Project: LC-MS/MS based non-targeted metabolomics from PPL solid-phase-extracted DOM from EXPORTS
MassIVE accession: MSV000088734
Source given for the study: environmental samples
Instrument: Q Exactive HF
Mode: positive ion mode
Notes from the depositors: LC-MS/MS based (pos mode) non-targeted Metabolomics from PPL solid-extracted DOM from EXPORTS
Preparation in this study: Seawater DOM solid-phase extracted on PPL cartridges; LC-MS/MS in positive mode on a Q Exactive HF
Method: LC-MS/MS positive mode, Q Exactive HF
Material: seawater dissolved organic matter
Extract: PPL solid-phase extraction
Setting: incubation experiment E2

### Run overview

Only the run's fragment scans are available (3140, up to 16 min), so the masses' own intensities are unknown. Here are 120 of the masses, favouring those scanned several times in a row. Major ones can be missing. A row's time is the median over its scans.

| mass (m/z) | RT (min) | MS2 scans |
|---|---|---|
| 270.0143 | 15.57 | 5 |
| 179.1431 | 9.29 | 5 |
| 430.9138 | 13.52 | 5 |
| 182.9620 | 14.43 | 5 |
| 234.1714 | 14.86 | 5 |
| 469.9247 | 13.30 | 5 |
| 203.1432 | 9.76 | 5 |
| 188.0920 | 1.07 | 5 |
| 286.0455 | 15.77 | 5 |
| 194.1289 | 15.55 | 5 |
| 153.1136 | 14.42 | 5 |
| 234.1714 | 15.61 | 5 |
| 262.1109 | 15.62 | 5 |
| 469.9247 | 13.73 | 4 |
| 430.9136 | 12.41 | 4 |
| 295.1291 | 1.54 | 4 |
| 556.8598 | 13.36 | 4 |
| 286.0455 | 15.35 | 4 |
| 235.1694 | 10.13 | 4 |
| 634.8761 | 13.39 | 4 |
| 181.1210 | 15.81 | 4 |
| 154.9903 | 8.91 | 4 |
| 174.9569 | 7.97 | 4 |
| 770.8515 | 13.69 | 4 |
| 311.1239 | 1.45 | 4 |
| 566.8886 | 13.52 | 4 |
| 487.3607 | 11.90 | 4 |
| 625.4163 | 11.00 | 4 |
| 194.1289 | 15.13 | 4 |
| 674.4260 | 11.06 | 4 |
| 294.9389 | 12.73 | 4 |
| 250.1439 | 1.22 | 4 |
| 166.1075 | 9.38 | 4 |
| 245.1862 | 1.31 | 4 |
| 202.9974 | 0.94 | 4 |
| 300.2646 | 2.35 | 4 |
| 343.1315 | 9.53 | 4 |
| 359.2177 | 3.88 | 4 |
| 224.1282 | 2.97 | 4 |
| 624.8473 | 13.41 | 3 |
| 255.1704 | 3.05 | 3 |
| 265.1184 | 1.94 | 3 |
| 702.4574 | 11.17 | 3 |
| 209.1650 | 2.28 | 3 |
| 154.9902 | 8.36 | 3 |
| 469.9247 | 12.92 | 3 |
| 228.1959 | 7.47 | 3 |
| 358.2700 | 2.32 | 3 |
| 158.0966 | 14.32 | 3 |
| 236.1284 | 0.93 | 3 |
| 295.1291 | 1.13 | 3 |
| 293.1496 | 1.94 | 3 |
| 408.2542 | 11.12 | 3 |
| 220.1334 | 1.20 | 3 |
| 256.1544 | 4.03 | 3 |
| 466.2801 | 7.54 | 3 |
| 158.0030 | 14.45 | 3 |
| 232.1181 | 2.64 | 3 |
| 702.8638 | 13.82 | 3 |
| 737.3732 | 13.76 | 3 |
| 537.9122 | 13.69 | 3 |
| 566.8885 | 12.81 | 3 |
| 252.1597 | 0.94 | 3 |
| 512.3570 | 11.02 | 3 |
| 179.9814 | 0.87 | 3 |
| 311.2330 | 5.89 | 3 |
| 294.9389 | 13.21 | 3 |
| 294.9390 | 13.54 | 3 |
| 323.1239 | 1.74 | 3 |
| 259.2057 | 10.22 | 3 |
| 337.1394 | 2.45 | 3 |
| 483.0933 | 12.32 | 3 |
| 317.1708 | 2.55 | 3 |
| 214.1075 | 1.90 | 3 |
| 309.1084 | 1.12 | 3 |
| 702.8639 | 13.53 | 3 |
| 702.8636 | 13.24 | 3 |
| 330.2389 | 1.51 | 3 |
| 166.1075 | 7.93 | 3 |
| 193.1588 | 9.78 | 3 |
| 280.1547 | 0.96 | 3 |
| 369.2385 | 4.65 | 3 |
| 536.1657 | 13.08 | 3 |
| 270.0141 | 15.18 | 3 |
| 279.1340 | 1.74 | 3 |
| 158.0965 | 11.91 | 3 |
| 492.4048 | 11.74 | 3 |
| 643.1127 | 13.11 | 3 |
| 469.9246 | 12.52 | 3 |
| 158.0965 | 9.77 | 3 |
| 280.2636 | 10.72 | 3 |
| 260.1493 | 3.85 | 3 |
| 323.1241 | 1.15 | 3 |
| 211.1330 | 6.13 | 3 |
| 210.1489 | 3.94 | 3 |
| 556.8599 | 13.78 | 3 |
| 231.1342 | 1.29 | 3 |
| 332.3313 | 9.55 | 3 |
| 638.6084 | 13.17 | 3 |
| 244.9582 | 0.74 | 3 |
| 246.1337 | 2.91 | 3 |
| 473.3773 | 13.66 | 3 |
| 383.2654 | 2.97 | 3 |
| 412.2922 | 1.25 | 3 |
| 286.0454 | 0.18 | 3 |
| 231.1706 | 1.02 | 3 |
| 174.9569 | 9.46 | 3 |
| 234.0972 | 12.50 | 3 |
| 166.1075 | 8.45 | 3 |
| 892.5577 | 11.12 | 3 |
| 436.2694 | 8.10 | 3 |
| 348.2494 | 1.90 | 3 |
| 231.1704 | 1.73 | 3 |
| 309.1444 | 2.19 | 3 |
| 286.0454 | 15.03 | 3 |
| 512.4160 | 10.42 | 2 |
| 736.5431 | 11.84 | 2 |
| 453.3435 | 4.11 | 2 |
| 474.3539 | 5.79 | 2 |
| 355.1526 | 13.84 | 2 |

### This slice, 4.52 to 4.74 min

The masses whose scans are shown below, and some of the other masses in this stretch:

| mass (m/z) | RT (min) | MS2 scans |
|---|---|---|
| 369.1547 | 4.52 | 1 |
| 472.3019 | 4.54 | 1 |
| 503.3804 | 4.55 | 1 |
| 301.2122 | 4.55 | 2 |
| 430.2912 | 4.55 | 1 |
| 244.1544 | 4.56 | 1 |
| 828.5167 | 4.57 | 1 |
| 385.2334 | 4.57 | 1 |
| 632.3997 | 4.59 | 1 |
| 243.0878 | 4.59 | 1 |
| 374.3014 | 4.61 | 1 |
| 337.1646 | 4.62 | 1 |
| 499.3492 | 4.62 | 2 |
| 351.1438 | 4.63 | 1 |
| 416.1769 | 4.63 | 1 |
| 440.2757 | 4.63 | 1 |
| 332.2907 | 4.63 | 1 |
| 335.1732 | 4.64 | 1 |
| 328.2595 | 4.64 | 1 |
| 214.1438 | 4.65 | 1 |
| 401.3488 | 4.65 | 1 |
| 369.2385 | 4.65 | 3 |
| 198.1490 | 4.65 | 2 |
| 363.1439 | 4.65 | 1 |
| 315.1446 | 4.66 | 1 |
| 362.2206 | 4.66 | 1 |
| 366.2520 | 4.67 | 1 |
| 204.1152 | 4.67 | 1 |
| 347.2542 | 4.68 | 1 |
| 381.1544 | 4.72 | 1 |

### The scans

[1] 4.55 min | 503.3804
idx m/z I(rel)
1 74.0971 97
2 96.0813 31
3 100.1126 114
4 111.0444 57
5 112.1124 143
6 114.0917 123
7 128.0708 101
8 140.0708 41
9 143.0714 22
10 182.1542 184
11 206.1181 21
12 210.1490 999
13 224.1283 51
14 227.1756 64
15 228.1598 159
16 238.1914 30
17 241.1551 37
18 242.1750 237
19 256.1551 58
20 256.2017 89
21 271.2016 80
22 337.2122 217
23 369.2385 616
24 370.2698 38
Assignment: By mass alone: 128.0708 C6H10NO2+, 114.0917 C6H12NO+, 112.1124 C7H14N+, 111.0444 C6H7O2+, 100.1126 C6H14N+, 74.0971 C4H12N+.

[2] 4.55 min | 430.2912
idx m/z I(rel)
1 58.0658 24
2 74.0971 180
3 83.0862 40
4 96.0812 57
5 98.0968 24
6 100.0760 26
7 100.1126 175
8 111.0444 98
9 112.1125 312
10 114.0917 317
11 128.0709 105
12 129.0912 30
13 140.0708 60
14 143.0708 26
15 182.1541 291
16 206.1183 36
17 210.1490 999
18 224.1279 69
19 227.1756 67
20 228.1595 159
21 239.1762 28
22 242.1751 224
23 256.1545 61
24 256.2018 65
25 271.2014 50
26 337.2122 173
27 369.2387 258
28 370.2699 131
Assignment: Best ion formula, uncertain: C21H40N3O6+.
Peak assignments:
  m/z 369.2387 C19H33N2O5+ (C2H7NO lost)
  m/z 256.1545 C13H22NO4+
  m/z 242.1751 C13H24NO3+
  m/z 228.1595 C12H22NO3+
  m/z 227.1756 C12H23N2O2+
  m/z 224.1279 C12H18NO3+
  m/z 210.1490 C12H20NO2+
  m/z 182.1541 C11H20NO+
  m/z 140.0708 C7H10NO2+
  m/z 128.0709 C6H10NO2+
  m/z 114.0917 C6H12NO+
  m/z 112.1125 C7H14N+
  m/z 111.0444 C6H7O2+
  m/z 100.1126 C6H14N+
  m/z 96.0812 C6H10N+
  m/z 74.0971 C4H12N+

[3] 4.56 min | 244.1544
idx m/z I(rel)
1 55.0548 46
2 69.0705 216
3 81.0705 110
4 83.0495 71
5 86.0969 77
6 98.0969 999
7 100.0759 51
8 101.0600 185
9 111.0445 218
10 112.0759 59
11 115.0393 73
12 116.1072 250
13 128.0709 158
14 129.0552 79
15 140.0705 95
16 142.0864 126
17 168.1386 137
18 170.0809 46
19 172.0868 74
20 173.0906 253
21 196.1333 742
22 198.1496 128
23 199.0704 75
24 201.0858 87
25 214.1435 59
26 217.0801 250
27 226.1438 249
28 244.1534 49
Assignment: Composition C12H22NO4+; not identified further.
Peak assignments:
  m/z 244.1534 C12H22NO4+ (precursor)
  m/z 226.1438 C12H20NO3+ (H2O lost)
  m/z 198.1496 C11H20NO2+ (CH2O2 lost)
  m/z 196.1333 C11H18NO2+ (CH4O2 lost)
  m/z 170.0809 C8H12NO3+ (C4H10O lost)
  m/z 168.1386 C10H18NO+ (C2H4O3 lost)
  m/z 142.0864 C7H12NO2+
  m/z 140.0705 C7H10NO2+
  m/z 129.0552 C6H9O3+
  m/z 128.0709 C6H10NO2+
  m/z 116.1072 C6H14NO+
  m/z 115.0393 C5H7O3+
  m/z 112.0759 C6H10NO+
  m/z 111.0445 C6H7O2+
  m/z 101.0600 C5H9O2+
  m/z 100.0759 C5H10NO+
  m/z 98.0969 C6H12N+
  m/z 86.0969 C5H12N+
  m/z 83.0495 C5H7O+
  m/z 81.0705 C6H9+
  m/z 69.0705 C5H9+
  m/z 55.0548 C4H7+

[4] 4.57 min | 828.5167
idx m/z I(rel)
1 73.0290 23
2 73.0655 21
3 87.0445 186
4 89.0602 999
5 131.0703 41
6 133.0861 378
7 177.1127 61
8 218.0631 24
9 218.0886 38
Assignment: [M+NH4]+ of C36H74O19; best candidate, uncertain: OCCOCCOCCOCCOCCOCCOCCOCCOCCOCCOCCOCCOCCOCCOCCOCCOCCOCCO. Likely class: Organooxygen compounds.
Possible structures for C36H74O19 [M+NH4]+ (probability):
  69% OCCOCCOCCOCCOCCOCCOCCOCCOCCOCCOCCOCCOCCOCCOCCOCCOCCOCCO
  31% something else
Peak assignments:
  m/z 177.1127 C8H17O4+
  m/z 133.0861 C6H13O3+
  m/z 131.0703 C6H11O3+
  m/z 89.0602 C4H9O2+
  m/z 87.0445 C4H7O2+

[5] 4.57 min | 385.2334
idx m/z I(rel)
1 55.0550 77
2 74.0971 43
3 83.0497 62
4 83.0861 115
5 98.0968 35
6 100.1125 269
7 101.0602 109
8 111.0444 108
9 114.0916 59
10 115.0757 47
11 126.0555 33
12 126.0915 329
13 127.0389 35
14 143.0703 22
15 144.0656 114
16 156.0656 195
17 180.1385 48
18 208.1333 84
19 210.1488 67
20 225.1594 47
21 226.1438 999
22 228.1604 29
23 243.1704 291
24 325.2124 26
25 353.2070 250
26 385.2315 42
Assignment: Likely formula C19H32N2O6 ([M+H]+, ion C19H33N2O6+).
Peak assignments:
  m/z 385.2315 C19H33N2O6+ (precursor)
  m/z 243.1704 C12H23N2O3+
  m/z 226.1438 C12H20NO3+
  m/z 210.1488 C12H20NO2+
  m/z 208.1333 C12H18NO2+
  m/z 180.1385 C11H18NO+
  m/z 156.0656 C7H10NO3+
  m/z 144.0656 C6H10NO3+
  m/z 126.0915 C7H12NO+
  m/z 115.0757 C6H11O2+
  m/z 114.0916 C6H12NO+
  m/z 111.0444 C6H7O2+
  m/z 101.0602 C5H9O2+
  m/z 100.1125 C6H14N+
  m/z 83.0861 C6H11+
  m/z 83.0497 C5H7O+
  m/z 74.0971 C4H12N+
  m/z 55.0550 C4H7+

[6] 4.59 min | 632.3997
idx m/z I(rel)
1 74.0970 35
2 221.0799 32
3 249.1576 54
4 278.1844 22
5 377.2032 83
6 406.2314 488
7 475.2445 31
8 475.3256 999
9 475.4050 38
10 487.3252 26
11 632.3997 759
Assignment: Unassigned.

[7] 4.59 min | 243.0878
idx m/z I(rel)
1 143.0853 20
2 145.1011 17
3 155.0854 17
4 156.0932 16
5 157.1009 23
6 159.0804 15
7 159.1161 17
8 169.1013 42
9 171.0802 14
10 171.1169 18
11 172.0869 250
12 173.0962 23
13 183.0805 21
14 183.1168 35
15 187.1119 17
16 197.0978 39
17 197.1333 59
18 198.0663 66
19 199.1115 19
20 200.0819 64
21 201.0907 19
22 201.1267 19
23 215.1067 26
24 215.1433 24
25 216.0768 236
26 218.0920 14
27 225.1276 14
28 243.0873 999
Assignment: [M+H]+ of C12H10N4O2; best candidate, uncertain: lumichrome, Cc1cc2nc3[nH]c(=O)[nH]c(=O)c3nc2cc1C. Likely class: Pteridines and derivatives.
Possible structures for C12H10N4O2 [M+H]+ (probability):
  66% lumichrome, Cc1cc2nc3[nH]c(=O)[nH]c(=O)c3nc2cc1C
  7% 8,9-dimethyl-1H-pyrimido[5,4-c]cinnoline-2,4-dione, Cc1cc2nnc3c(=O)[nH]c(=O)[nH]c3c2cc1C
  27% something else
Peak assignments:
  m/z 243.0873 C12H11N4O2+ (precursor)
  m/z 216.0768 C11H10N3O2+ (HCN lost)
  m/z 200.0819 C11H10N3O+ (HNCO lost)
  m/z 198.0663 C11H8N3O+ (CH3NO lost)
  m/z 172.0869 C10H10N3+ (C2HNO2 lost)

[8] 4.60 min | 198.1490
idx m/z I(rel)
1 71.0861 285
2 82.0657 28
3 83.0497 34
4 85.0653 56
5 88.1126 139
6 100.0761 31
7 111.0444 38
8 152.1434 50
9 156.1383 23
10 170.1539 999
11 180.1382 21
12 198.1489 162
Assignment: [M+H-H2O]+ of C11H21NO3; a weak lead is 6-oxo-6-(pentylamino)hexanoic acid, CCCCCNC(=O)CCCCC(=O)O or something close to it.
Possible structures for C11H21NO3 [M+H-H2O]+ (probability):
  36% 6-oxo-6-(pentylamino)hexanoic acid, CCCCCNC(=O)CCCCC(=O)O
  16% 6-(2-methylbutylamino)-6-oxohexanoic acid, CCC(C)CNC(=O)CCCCC(=O)O
  5% 6-(3-methylbutylamino)-6-oxohexanoic acid, CC(C)CCNC(=O)CCCCC(=O)O
  43% something else
Peak assignments:
  m/z 198.1489 C11H20NO2+ (precursor)
  m/z 170.1539 C10H20NO+ (CO lost)
  m/z 152.1434 C10H18N+ (CH2O2 lost)
  m/z 88.1126 C5H14N+
  m/z 85.0653 C5H9O+
  m/z 71.0861 C5H11+

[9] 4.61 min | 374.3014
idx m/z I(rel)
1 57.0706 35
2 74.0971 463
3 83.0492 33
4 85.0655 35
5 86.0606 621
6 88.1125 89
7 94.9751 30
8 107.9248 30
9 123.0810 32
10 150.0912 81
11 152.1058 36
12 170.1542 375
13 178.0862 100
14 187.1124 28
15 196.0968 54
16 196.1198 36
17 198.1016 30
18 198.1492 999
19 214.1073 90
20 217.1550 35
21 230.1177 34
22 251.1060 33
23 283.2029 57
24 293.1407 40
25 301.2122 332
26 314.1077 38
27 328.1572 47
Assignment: Tentative formulas, best first: C19H40N3O4+ 0.16. By mass alone: 170.1542 C10H20NO+, 88.1125 C5H14N+, 86.0606 C4H8NO+, 74.0971 C4H12N+.

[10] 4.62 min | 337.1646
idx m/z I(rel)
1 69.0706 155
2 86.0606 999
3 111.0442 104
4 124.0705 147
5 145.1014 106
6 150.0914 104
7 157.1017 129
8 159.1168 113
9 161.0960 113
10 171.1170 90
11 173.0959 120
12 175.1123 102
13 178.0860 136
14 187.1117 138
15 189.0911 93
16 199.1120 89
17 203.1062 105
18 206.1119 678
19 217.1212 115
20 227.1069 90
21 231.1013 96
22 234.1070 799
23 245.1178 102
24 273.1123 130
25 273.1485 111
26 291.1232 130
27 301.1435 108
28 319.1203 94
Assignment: Likely formula C18H24O6 ([M+H]+, ion C18H25O6+). Some main peaks are unassigned, so the spectrum may be mixed.

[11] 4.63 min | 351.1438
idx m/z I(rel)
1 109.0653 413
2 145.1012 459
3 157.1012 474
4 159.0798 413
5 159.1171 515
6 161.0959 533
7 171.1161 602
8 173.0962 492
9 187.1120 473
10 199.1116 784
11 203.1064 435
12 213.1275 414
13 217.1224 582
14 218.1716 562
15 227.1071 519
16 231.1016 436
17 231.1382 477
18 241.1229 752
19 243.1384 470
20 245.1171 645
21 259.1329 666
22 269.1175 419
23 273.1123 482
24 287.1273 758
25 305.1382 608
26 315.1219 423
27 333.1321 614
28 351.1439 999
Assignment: Likely formula C18H22O7 ([M+H]+, ion C18H23O7+).
Peak assignments:
  m/z 351.1439 C18H23O7+ (precursor)
  m/z 273.1123 C16H17O4+ (C2H6O3 lost)
  m/z 269.1175 C17H17O3+
  m/z 259.1329 C16H19O3+ (C2H4O4 lost)
  m/z 245.1171 C15H17O3+
  m/z 243.1384 C16H19O2+
  m/z 241.1229 C16H17O2+
  m/z 231.1382 C15H19O2+
  m/z 231.1016 C14H15O3+
  m/z 227.1071 C15H15O2+
  m/z 217.1224 C14H17O2+
  m/z 213.1275 C15H17O+
  m/z 203.1064 C13H15O2+
  m/z 199.1116 C14H15O+
  m/z 187.1120 C13H15O+
  m/z 173.0962 C12H13O+
  m/z 161.0959 C11H13O+
  m/z 159.1171 C12H15+
  m/z 157.1012 C12H13+
  m/z 145.1012 C11H13+
  m/z 109.0653 C7H9O+

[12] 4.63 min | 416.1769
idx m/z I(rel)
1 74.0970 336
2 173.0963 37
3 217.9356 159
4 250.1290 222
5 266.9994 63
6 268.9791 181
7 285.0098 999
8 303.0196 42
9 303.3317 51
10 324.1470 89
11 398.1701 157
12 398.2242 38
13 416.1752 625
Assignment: Likely siloxane background ion.

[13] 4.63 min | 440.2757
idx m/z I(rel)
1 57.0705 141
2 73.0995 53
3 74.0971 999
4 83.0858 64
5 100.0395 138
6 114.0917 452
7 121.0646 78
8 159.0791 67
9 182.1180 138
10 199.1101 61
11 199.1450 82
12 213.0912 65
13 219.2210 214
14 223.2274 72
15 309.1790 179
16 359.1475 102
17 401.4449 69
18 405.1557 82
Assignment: Best ion formula, uncertain: C22H38N3O6+. This ion alone may not settle the call.
Peak assignments:
  m/z 213.0912 C14H13O2+
  m/z 199.1450 C10H19N2O2+
  m/z 182.1180 C10H16NO2+
  m/z 121.0646 C8H9O+
  m/z 114.0917 C6H12NO+
  m/z 100.0395 C4H6NO2+
  m/z 83.0858 C6H11+
  m/z 74.0971 C4H12N+
  m/z 57.0705 C4H9+

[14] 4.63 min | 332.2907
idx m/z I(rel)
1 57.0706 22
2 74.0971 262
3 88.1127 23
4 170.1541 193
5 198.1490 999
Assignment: By mass alone: 170.1541 C10H20NO+, 74.0971 C4H12N+.

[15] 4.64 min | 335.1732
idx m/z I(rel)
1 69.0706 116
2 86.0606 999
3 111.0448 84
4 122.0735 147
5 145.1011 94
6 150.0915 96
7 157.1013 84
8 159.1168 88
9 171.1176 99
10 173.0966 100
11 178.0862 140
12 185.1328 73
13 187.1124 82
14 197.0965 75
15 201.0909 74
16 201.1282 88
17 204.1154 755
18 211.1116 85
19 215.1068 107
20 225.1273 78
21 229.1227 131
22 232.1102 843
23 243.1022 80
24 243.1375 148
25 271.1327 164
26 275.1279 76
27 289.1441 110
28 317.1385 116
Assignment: Likely calcium adduct ion: CaC12H29N3O5+.

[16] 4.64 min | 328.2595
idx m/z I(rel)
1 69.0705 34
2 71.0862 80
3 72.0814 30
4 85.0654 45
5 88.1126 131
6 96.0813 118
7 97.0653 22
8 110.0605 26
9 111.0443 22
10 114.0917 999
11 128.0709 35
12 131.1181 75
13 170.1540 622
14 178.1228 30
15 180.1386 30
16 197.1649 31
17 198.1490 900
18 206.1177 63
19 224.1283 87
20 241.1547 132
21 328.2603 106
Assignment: Composition C17H34N3O3+; not identified further.
Peak assignments:
  m/z 328.2603 C17H34N3O3+ (precursor)
  m/z 241.1547 C12H21N2O3+ (C5H13N lost)
  m/z 198.1490 C11H20NO2+
  m/z 170.1540 C10H20NO+
  m/z 131.1181 C6H15N2O+
  m/z 114.0917 C6H12NO+
  m/z 96.0813 C6H10N+
  m/z 88.1126 C5H14N+
  m/z 85.0654 C5H9O+
  m/z 71.0862 C5H11+

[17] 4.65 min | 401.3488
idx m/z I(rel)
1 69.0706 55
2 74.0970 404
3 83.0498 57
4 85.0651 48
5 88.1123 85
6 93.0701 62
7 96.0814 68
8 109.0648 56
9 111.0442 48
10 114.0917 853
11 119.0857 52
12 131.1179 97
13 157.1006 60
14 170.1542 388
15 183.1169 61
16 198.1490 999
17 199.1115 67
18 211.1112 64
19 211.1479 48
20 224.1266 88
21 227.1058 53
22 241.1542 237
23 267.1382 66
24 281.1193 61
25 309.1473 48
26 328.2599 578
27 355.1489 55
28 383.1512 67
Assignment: Tentative formulas, best first: C21H45N4O3+ 0.16. By mass alone: 170.1542 C10H20NO+, 131.1179 C6H15N2O+, 119.0857 C9H11+, 114.0917 C6H12NO+, 109.0648 C7H9O+, 96.0814 C6H10N+, 93.0701 C7H9+, 88.1123 C5H14N+, 83.0498 C5H7O+, 74.0970 C4H12N+.

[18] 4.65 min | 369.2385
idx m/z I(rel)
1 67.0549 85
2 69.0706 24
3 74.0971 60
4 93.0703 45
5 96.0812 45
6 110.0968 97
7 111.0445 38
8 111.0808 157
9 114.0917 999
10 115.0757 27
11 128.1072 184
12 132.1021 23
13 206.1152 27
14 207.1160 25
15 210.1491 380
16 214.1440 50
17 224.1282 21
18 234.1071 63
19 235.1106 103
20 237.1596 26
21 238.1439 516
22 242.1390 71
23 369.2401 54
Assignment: Likely formula C19H32N2O5 ([M+H]+, ion C19H33N2O5+).
Peak assignments:
  m/z 369.2401 C19H33N2O5+ (precursor)
  m/z 242.1390 C12H20NO4+
  m/z 238.1439 C13H20NO3+
  m/z 214.1440 C11H20NO3+
  m/z 210.1491 C12H20NO2+
  m/z 128.1072 C7H14NO+
  m/z 114.0917 C6H12NO+
  m/z 111.0808 C7H11O+
  m/z 110.0968 C7H12N+
  m/z 96.0812 C6H10N+
  m/z 93.0703 C7H9+
  m/z 74.0971 C4H12N+
  m/z 67.0549 C5H7+

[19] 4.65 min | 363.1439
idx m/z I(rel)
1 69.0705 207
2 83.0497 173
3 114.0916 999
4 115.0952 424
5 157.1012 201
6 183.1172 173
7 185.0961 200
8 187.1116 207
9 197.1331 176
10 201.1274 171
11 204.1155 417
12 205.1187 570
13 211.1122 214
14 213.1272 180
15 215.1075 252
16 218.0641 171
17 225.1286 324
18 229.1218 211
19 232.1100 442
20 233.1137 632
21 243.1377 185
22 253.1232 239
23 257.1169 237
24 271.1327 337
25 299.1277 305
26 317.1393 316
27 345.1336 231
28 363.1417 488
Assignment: Likely formula C19H22O7 ([M+H]+, ion C19H23O7+).
Possible structures for C19H22O7 [M+H]+ (probability):
  10% Nagilactone C, CC(C)c1oc(=O)cc2c1C(O)C1OC(=O)C3(C)C(O)C4OC4C2(C)C13
  90% something else
Peak assignments:
  m/z 363.1417 C19H23O7+ (precursor)
  m/z 345.1336 C19H21O6+ (H2O lost)
  m/z 317.1393 C18H21O5+ (CH2O2 lost)
  m/z 253.1232 C17H17O2+
  m/z 232.1100 C14H16O3+•
  m/z 225.1286 C16H17O+
  m/z 215.1075 C14H15O2+
  m/z 213.1272 C15H17O+
  m/z 211.1122 C15H15O+
  m/z 204.1155 C13H16O2+•
  m/z 201.1274 C14H17O+
  m/z 197.1331 C15H17+
  m/z 187.1116 C13H15O+
  m/z 185.0961 C13H13O+
  m/z 183.1172 C14H15+
  m/z 157.1012 C12H13+
  m/z 83.0497 C5H7O+
  m/z 69.0705 C5H9+

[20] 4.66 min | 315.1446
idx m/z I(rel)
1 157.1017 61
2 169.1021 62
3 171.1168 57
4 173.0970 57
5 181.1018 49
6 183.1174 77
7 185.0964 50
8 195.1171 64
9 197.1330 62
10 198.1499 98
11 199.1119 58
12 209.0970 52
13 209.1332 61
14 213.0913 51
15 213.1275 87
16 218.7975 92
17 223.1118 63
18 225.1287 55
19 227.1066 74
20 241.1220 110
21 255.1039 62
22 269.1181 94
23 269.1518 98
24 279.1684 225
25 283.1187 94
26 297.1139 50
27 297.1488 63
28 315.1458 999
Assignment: Neutral losses: CH4O to 283.1187, HCl to 279.1684.

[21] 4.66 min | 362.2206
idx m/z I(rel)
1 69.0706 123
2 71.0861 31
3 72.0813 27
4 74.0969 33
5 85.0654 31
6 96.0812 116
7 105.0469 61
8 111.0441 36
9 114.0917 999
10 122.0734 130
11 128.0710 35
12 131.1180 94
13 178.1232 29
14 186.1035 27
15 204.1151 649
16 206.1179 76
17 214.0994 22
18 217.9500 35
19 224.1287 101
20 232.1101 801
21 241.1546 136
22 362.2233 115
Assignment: By mass alone: 131.1180 C6H15N2O+, 114.0917 C6H12NO+, 96.0812 C6H10N+, 69.0706 C5H9+.

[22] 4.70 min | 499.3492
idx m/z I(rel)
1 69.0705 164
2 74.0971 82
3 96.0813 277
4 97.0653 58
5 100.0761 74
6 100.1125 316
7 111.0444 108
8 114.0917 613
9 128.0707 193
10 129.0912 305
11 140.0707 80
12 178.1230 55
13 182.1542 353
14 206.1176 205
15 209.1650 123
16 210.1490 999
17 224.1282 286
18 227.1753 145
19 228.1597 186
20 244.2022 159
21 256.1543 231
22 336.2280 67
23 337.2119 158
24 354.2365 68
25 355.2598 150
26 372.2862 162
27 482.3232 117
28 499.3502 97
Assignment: Likely formula C25H46N4O6 ([M+H]+, ion C25H47N4O6+).
Peak assignments:
  m/z 499.3502 C25H47N4O6+ (precursor)
  m/z 482.3232 C25H44N3O6+ (NH3 lost)
  m/z 372.2862 C19H38N3O4+
  m/z 355.2598 C19H35N2O4+
  m/z 256.1543 C13H22NO4+
  m/z 244.2022 C12H26N3O2+
  m/z 228.1597 C12H22NO3+
  m/z 227.1753 C12H23N2O2+
  m/z 224.1282 C12H18NO3+
  m/z 210.1490 C12H20NO2+
  m/z 209.1650 C12H21N2O+
  m/z 206.1176 C12H16NO2+
  m/z 182.1542 C11H20NO+
  m/z 178.1230 C11H16NO+
  m/z 140.0707 C7H10NO2+
  m/z 129.0912 C7H13O2+
  m/z 128.0707 C6H10NO2+
  m/z 114.0917 C6H12NO+
  m/z 111.0444 C6H7O2+
  m/z 100.1125 C6H14N+
  m/z 100.0761 C5H10NO+
  m/z 97.0653 C6H9O+
  m/z 96.0813 C6H10N+
  m/z 74.0971 C4H12N+
  m/z 69.0705 C5H9+

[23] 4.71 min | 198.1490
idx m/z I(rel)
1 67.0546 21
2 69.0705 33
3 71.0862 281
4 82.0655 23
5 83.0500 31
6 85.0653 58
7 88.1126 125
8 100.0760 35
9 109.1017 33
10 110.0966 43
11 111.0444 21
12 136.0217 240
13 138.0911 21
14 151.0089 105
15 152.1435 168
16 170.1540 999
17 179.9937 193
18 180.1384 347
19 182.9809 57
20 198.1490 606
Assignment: [M+H-H2O]+ of C11H21NO3; a weak lead is 6-oxo-6-(pentylamino)hexanoic acid, CCCCCNC(=O)CCCCC(=O)O or something close to it.
Possible structures for C11H21NO3 [M+H-H2O]+ (probability):
  34% 6-oxo-6-(pentylamino)hexanoic acid, CCCCCNC(=O)CCCCC(=O)O
  16% 6-(2-methylbutylamino)-6-oxohexanoic acid, CCC(C)CNC(=O)CCCCC(=O)O
  5% 6-(3-methylbutylamino)-6-oxohexanoic acid, CC(C)CCNC(=O)CCCCC(=O)O
  45% something else
Peak assignments:
  m/z 198.1490 C11H20NO2+ (precursor)
  m/z 180.1384 C11H18NO+ (H2O lost)
  m/z 170.1540 C10H20NO+ (CO lost)
  m/z 152.1435 C10H18N+ (CH2O2 lost)
  m/z 110.0966 C7H12N+ (C4H8O2 lost)
  m/z 88.1126 C5H14N+
  m/z 85.0653 C5H9O+
  m/z 71.0862 C5H11+

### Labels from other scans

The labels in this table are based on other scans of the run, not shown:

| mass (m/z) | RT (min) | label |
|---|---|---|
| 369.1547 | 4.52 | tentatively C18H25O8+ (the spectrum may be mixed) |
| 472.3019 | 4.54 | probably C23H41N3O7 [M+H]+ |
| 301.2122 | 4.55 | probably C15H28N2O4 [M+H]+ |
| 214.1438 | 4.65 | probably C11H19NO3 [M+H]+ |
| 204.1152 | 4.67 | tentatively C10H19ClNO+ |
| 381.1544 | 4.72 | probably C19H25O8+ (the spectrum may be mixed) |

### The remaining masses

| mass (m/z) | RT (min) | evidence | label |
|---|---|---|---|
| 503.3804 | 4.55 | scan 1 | unlabelled |
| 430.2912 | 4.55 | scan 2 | tentatively C21H40N3O6+ |
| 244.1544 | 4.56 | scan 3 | C12H22NO4+ |
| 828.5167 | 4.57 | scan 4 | tentatively OCCOCCOCCOCCOCCOCCOCCOCCOCCOCCOCCOCCOCCOCCOCCOCCOCCOCCO, C36H74O19 [M+NH4]+, usually a lab contaminant |
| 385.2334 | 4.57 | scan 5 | probably C19H32N2O6 [M+H]+ |
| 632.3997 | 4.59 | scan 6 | unlabelled |
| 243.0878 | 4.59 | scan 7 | tentatively lumichrome, C12H10N4O2 [M+H]+ |
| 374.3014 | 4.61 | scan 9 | unlabelled |
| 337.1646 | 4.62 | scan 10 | probably C18H24O6 [M+H]+ (the spectrum may be mixed) |
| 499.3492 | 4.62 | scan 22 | probably C25H46N4O6 [M+H]+ |
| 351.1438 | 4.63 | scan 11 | probably C18H22O7 [M+H]+ |
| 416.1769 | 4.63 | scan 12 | probably a siloxane background ion |
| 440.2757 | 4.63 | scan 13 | tentatively C22H38N3O6+ |
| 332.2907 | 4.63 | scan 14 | unlabelled |
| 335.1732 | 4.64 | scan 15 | probably a calcium adduct ion |
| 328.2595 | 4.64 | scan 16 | C17H34N3O3+ |
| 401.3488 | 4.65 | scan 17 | unlabelled |
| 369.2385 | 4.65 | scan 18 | probably C19H32N2O5 [M+H]+ |
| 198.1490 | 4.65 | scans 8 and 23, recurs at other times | tentatively 6-oxo-6-(pentylamino)hexanoic acid or an isomer, C11H21NO3 [M+H-H2O]+ (perhaps background, or a peak's tail) |
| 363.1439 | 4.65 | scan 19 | probably C19H22O7 [M+H]+ |
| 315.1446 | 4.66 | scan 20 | unlabelled |
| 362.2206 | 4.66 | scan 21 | unlabelled |
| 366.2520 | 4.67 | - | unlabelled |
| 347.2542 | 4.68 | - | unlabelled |